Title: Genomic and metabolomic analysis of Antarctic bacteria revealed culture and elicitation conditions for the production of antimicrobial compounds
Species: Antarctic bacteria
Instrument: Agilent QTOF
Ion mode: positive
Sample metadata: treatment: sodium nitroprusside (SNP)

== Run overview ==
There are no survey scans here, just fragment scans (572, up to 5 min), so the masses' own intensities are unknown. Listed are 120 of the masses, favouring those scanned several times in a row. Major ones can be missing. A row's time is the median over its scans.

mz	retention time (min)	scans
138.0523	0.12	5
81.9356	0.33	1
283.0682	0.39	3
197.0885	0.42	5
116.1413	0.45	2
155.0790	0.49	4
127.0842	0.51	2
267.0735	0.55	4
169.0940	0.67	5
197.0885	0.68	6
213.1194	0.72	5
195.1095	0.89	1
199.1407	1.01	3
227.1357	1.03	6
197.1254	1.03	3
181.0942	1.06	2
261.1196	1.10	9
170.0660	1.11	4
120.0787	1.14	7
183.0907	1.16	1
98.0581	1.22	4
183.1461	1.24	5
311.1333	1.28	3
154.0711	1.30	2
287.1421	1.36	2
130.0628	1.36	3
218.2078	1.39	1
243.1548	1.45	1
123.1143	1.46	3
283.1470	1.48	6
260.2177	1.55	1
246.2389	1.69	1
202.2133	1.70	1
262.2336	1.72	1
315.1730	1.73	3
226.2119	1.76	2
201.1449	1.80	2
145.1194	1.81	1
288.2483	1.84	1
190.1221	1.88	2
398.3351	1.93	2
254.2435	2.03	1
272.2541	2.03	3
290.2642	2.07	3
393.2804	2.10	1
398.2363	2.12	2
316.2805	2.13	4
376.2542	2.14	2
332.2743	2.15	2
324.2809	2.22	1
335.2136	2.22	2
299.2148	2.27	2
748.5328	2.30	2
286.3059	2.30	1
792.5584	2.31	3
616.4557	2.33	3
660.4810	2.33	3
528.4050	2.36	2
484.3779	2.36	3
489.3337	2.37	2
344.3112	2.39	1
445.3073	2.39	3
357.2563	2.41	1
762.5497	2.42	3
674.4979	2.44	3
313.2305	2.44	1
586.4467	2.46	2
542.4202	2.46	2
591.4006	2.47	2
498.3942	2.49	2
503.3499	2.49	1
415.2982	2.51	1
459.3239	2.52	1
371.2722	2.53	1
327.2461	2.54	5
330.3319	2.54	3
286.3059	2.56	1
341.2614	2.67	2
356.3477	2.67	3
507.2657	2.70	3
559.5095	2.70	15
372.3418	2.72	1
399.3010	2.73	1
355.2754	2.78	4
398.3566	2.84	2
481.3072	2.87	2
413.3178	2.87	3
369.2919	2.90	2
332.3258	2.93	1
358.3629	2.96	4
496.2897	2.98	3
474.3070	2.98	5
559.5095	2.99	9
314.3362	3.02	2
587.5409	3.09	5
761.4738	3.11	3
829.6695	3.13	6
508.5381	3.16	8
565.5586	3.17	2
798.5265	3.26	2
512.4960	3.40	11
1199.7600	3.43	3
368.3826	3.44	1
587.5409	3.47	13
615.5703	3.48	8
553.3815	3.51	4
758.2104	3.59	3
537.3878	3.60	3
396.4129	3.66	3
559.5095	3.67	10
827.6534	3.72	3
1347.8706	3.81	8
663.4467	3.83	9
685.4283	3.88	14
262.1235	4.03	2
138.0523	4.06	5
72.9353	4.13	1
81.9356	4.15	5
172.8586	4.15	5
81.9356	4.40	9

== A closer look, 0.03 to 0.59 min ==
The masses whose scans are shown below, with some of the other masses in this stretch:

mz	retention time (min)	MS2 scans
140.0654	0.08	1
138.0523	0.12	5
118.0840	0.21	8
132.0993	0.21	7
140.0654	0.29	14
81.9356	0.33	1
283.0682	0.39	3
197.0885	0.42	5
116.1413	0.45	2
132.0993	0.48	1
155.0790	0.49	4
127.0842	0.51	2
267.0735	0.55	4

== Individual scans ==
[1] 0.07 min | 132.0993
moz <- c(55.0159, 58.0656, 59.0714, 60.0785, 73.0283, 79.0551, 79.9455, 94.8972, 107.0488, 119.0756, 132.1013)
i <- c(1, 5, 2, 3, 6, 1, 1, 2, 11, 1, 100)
C6H14NO2+; most likely C6H13NO2 as [M+H]+. No structure assigned.

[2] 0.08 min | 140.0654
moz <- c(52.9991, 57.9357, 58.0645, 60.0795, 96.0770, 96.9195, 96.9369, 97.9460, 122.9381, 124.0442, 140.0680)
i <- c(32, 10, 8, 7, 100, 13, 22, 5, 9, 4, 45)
By mass alone: 60.0795 C3H10N+.

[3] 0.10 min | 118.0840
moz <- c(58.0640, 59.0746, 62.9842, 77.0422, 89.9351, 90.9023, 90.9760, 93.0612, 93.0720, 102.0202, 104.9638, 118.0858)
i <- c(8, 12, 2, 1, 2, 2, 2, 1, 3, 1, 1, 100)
Mass differences fit C2H4O2 to 58.0640. By mass alone: 58.0640 C3H8N+.

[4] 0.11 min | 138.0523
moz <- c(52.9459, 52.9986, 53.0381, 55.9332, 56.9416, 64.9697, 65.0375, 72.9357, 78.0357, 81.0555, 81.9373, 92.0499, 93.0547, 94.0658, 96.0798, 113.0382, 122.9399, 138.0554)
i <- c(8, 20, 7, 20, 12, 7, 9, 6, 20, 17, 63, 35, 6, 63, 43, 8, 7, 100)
Ion formula C7H8NO2+; adduct and structure open.

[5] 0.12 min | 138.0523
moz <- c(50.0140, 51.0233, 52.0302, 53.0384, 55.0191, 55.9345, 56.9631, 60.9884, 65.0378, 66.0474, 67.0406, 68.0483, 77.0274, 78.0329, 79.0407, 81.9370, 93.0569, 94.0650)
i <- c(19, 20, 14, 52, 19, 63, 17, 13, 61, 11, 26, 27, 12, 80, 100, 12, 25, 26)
By mass alone: 55.0191 C3H3O+.

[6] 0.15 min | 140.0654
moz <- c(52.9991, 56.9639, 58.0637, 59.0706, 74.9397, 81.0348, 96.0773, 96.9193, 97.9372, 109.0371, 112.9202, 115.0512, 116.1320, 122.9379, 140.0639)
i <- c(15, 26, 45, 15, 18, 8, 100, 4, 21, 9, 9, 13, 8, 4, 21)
By mass alone: 58.0637 C3H8N+.

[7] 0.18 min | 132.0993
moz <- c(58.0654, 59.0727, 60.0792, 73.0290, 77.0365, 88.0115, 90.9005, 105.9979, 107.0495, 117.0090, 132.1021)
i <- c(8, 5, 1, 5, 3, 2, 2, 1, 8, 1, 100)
By mass alone: 60.0792 C3H10N+, 58.0654 C3H8N+.

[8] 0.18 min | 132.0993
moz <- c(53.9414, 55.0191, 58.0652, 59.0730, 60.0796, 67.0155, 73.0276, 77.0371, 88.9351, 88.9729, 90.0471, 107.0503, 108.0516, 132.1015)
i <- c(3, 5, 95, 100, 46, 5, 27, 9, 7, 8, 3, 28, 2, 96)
By mass alone: 73.0276 C3H5O2+, 60.0796 C3H10N+, 58.0652 C3H8N+.

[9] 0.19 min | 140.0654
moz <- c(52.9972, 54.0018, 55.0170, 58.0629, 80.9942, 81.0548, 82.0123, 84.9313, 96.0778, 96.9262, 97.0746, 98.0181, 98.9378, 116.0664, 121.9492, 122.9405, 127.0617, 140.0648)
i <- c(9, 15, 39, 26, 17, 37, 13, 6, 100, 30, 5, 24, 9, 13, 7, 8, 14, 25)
Mass differences fit C3H6 to 98.0181.

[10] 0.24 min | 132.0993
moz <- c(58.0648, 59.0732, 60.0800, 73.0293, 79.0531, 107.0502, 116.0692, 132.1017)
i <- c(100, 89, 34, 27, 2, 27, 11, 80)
By mass alone: 116.0692 C5H10NO2+, 60.0800 C3H10N+, 58.0648 C3H8N+.

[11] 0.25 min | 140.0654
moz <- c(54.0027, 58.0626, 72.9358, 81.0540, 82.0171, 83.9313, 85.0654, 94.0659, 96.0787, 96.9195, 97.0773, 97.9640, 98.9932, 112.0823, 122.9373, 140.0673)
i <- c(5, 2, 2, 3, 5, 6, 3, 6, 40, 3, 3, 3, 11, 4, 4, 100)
Not annotated.

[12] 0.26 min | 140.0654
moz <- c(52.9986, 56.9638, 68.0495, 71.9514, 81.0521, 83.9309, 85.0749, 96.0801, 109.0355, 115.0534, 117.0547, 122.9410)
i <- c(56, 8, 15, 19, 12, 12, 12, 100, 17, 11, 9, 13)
No confident match or formula.

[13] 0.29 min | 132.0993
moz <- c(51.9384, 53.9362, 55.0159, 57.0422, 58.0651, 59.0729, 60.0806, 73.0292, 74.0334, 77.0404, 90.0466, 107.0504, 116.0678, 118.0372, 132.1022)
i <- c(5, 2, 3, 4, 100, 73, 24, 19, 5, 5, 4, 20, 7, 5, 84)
By mass alone: 60.0806 C3H10N+, 58.0651 C3H8N+.

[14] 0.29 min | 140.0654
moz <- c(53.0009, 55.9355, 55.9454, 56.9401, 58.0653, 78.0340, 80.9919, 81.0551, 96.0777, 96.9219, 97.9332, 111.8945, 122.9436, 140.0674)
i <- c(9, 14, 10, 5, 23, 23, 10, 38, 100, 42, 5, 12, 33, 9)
Unknown.

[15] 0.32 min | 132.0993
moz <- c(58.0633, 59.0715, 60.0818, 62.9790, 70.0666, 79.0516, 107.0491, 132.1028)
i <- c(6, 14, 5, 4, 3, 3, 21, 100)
By mass alone: 58.0633 C3H8N+.

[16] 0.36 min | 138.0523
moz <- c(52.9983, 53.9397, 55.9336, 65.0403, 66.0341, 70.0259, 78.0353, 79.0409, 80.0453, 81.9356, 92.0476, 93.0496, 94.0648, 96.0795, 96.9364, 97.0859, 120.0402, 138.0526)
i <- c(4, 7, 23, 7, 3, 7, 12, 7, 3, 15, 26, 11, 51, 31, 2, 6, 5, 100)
Mass differences fit CH2O2 to 92.0476. By mass alone: 66.0341 C4H4N+.

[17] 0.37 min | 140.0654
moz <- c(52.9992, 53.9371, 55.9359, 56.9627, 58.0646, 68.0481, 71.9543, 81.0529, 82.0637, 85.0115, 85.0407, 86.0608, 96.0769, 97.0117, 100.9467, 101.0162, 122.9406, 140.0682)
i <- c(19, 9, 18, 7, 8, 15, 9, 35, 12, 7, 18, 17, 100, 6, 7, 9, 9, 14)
Mass differences fit CO2 to 96.0769.

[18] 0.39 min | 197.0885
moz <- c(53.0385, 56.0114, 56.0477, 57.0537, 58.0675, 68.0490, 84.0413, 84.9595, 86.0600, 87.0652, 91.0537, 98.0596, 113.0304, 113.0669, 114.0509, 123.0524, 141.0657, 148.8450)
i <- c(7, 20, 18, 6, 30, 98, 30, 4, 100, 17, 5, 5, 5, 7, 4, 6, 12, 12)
By mass alone: 86.0600 C4H8NO+, 56.0477 C3H6N+, 56.0114 C2H2NO+, 53.0385 C4H5+.

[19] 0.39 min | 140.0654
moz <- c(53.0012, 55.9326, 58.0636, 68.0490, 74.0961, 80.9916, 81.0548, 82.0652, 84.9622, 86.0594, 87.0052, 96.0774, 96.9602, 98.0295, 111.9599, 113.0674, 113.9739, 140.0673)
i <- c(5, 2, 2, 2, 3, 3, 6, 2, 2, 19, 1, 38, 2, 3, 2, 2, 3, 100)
By mass alone: 58.0636 C3H8N+.

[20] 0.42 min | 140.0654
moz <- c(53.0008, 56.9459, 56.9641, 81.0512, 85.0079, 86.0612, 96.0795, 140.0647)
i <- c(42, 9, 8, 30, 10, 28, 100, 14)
Best ion formula, uncertain: C5H11NNaO2+.
Possible structures for C5H11NO2 [M+Na]+ (probability): Isovaline, CCC(C)(N)C(=O)O (13%) | other (87%)
Fragment ions: 86.0612 C4H8NO+ (CH3NaO lost) | 96.0795 C4H11NNa+ (CO2 lost)

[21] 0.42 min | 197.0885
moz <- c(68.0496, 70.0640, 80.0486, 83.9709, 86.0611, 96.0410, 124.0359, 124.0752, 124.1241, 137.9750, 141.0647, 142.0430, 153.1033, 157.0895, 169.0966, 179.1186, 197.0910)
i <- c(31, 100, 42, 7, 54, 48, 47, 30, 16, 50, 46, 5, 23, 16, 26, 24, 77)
By mass alone: 70.0640 C4H8N+, 68.0496 C4H6N+. Possible markers: 70.0640 (proline immonium).

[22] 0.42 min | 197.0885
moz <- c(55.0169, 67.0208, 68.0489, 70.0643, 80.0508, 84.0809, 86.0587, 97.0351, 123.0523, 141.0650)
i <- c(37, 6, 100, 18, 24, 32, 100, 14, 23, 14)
By mass alone: 86.0587 C4H8NO+, 84.0809 C5H10N+, 80.0508 C5H6N+, 70.0643 C4H8N+, 55.0169 C3H3O+. Possible markers: 84.0809 (lysine or pipecolate immonium), 70.0643 (proline immonium).

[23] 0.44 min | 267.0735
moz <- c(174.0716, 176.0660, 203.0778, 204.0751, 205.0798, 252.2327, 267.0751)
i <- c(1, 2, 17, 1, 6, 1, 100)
Best ion formula, uncertain: C10H16N2NaO3S+. A better scan would help confirm this.
Possible structures for C10H16N2O3S [M+Na]+ (probability): Cyclo(L-Pro-OMet), C[S+]([O-])CCC1NC(=O)C2CCCN2C1=O (22%) | other (78%)
Fragment ions: 176.0660 C8H11NNaO2+ (C2H5NOS lost) | 203.0778 C9H12N2NaO2+ (CH4OS lost) | 267.0751 C10H16N2NaO3S+ (precursor)

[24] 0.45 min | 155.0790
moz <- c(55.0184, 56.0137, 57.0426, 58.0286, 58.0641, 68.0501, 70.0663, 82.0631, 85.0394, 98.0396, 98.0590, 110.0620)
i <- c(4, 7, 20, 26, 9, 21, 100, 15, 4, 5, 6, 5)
Tentatively Cyclo-prolylglycine, O=C1NCC(=O)N2CCCC12 or a related isomer (C7H10N2O2, [M+H]+). Class: Carboxylic acids and derivatives.
Fragment ions: 56.0137 C2H2NO+ (C5H9NO lost) | 58.0286 C2H4NO+ (C5H7NO lost) | 58.0641 C3H8N+ (C4H3NO2 lost) | 68.0501 C4H6N+ (C3H5NO2 lost) | 70.0663 C4H8N+ (C3H3NO2 lost) | 85.0394 C3H5N2O+ (C4H6O lost) | 98.0590 C5H8NO+ (C2H3NO lost)

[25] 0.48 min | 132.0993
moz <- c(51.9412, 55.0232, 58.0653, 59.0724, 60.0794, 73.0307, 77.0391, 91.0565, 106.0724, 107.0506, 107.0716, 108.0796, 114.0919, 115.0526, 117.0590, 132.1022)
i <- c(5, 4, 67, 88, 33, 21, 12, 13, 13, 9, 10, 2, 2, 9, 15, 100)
By mass alone: 60.0794 C3H10N+, 58.0653 C3H8N+.

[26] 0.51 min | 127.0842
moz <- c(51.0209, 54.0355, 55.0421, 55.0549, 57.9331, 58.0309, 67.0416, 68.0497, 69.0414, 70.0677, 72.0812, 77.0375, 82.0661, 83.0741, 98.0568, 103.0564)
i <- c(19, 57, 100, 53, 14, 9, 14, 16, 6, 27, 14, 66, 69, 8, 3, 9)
By mass alone: 72.0812 C4H10N+.

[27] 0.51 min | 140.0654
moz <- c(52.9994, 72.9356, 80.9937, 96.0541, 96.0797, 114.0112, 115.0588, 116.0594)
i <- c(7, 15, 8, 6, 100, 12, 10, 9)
Best ion formula, uncertain: C5H11NNaO2+.
Possible structures for C5H11NO2 [M+Na]+ (probability): VALINE, CC(C)C(N)C(=O)O (13%) | Isovaline, CCC(C)(N)C(=O)O (3%) | other (84%)
Fragment ions: 52.9994 CH2NaO+ (C4H9NO lost) | 80.9937 C2H2NaO2+ (C3H9N lost) | 96.0797 C4H11NNa+ (CO2 lost)

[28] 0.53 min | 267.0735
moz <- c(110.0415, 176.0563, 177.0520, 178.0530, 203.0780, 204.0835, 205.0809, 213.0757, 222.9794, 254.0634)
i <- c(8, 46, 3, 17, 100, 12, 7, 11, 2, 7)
Best ion formula, uncertain: C10H16N2NaO3S+. A better scan would help confirm this.
Possible structures for C10H16N2O3S [M+Na]+ (probability): Cyclo(L-Pro-OMet), C[S+]([O-])CCC1NC(=O)C2CCCN2C1=O (22%) | other (78%)
Fragment ions: 178.0530 C6H12NO3S+ (C4H4NNa lost) | 203.0780 C9H12N2NaO2+ (CH4OS lost)

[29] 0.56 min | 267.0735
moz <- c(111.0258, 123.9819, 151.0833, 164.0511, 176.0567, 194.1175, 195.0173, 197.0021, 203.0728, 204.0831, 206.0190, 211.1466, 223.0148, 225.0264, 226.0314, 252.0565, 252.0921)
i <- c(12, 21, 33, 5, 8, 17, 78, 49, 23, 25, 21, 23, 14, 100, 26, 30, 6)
Best ion formula, uncertain: C10H16N2NaO3S+. A better scan would help confirm this. Much of the strong signal is not assigned to this ion.

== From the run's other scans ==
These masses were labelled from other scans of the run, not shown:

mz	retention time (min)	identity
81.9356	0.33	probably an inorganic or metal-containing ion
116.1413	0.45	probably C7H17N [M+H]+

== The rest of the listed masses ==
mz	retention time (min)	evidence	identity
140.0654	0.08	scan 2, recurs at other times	unassigned (perhaps background, or a peak's tail)
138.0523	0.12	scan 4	probably C7H8NO2+
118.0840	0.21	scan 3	unassigned
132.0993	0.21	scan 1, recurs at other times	probably C6H13NO2 [M+H]+ (perhaps background, or a peak's tail)
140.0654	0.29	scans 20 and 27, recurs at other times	tentatively C5H11NNaO2+ (perhaps background, or a peak's tail)
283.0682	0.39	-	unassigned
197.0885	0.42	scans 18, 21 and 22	unassigned
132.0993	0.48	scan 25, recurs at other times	unassigned (perhaps background, or a peak's tail)
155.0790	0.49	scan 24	tentatively Cyclo-prolylglycine or an isomer, C7H10N2O2 [M+H]+
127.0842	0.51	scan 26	unassigned
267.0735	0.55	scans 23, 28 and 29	tentatively C10H16N2NaO3S+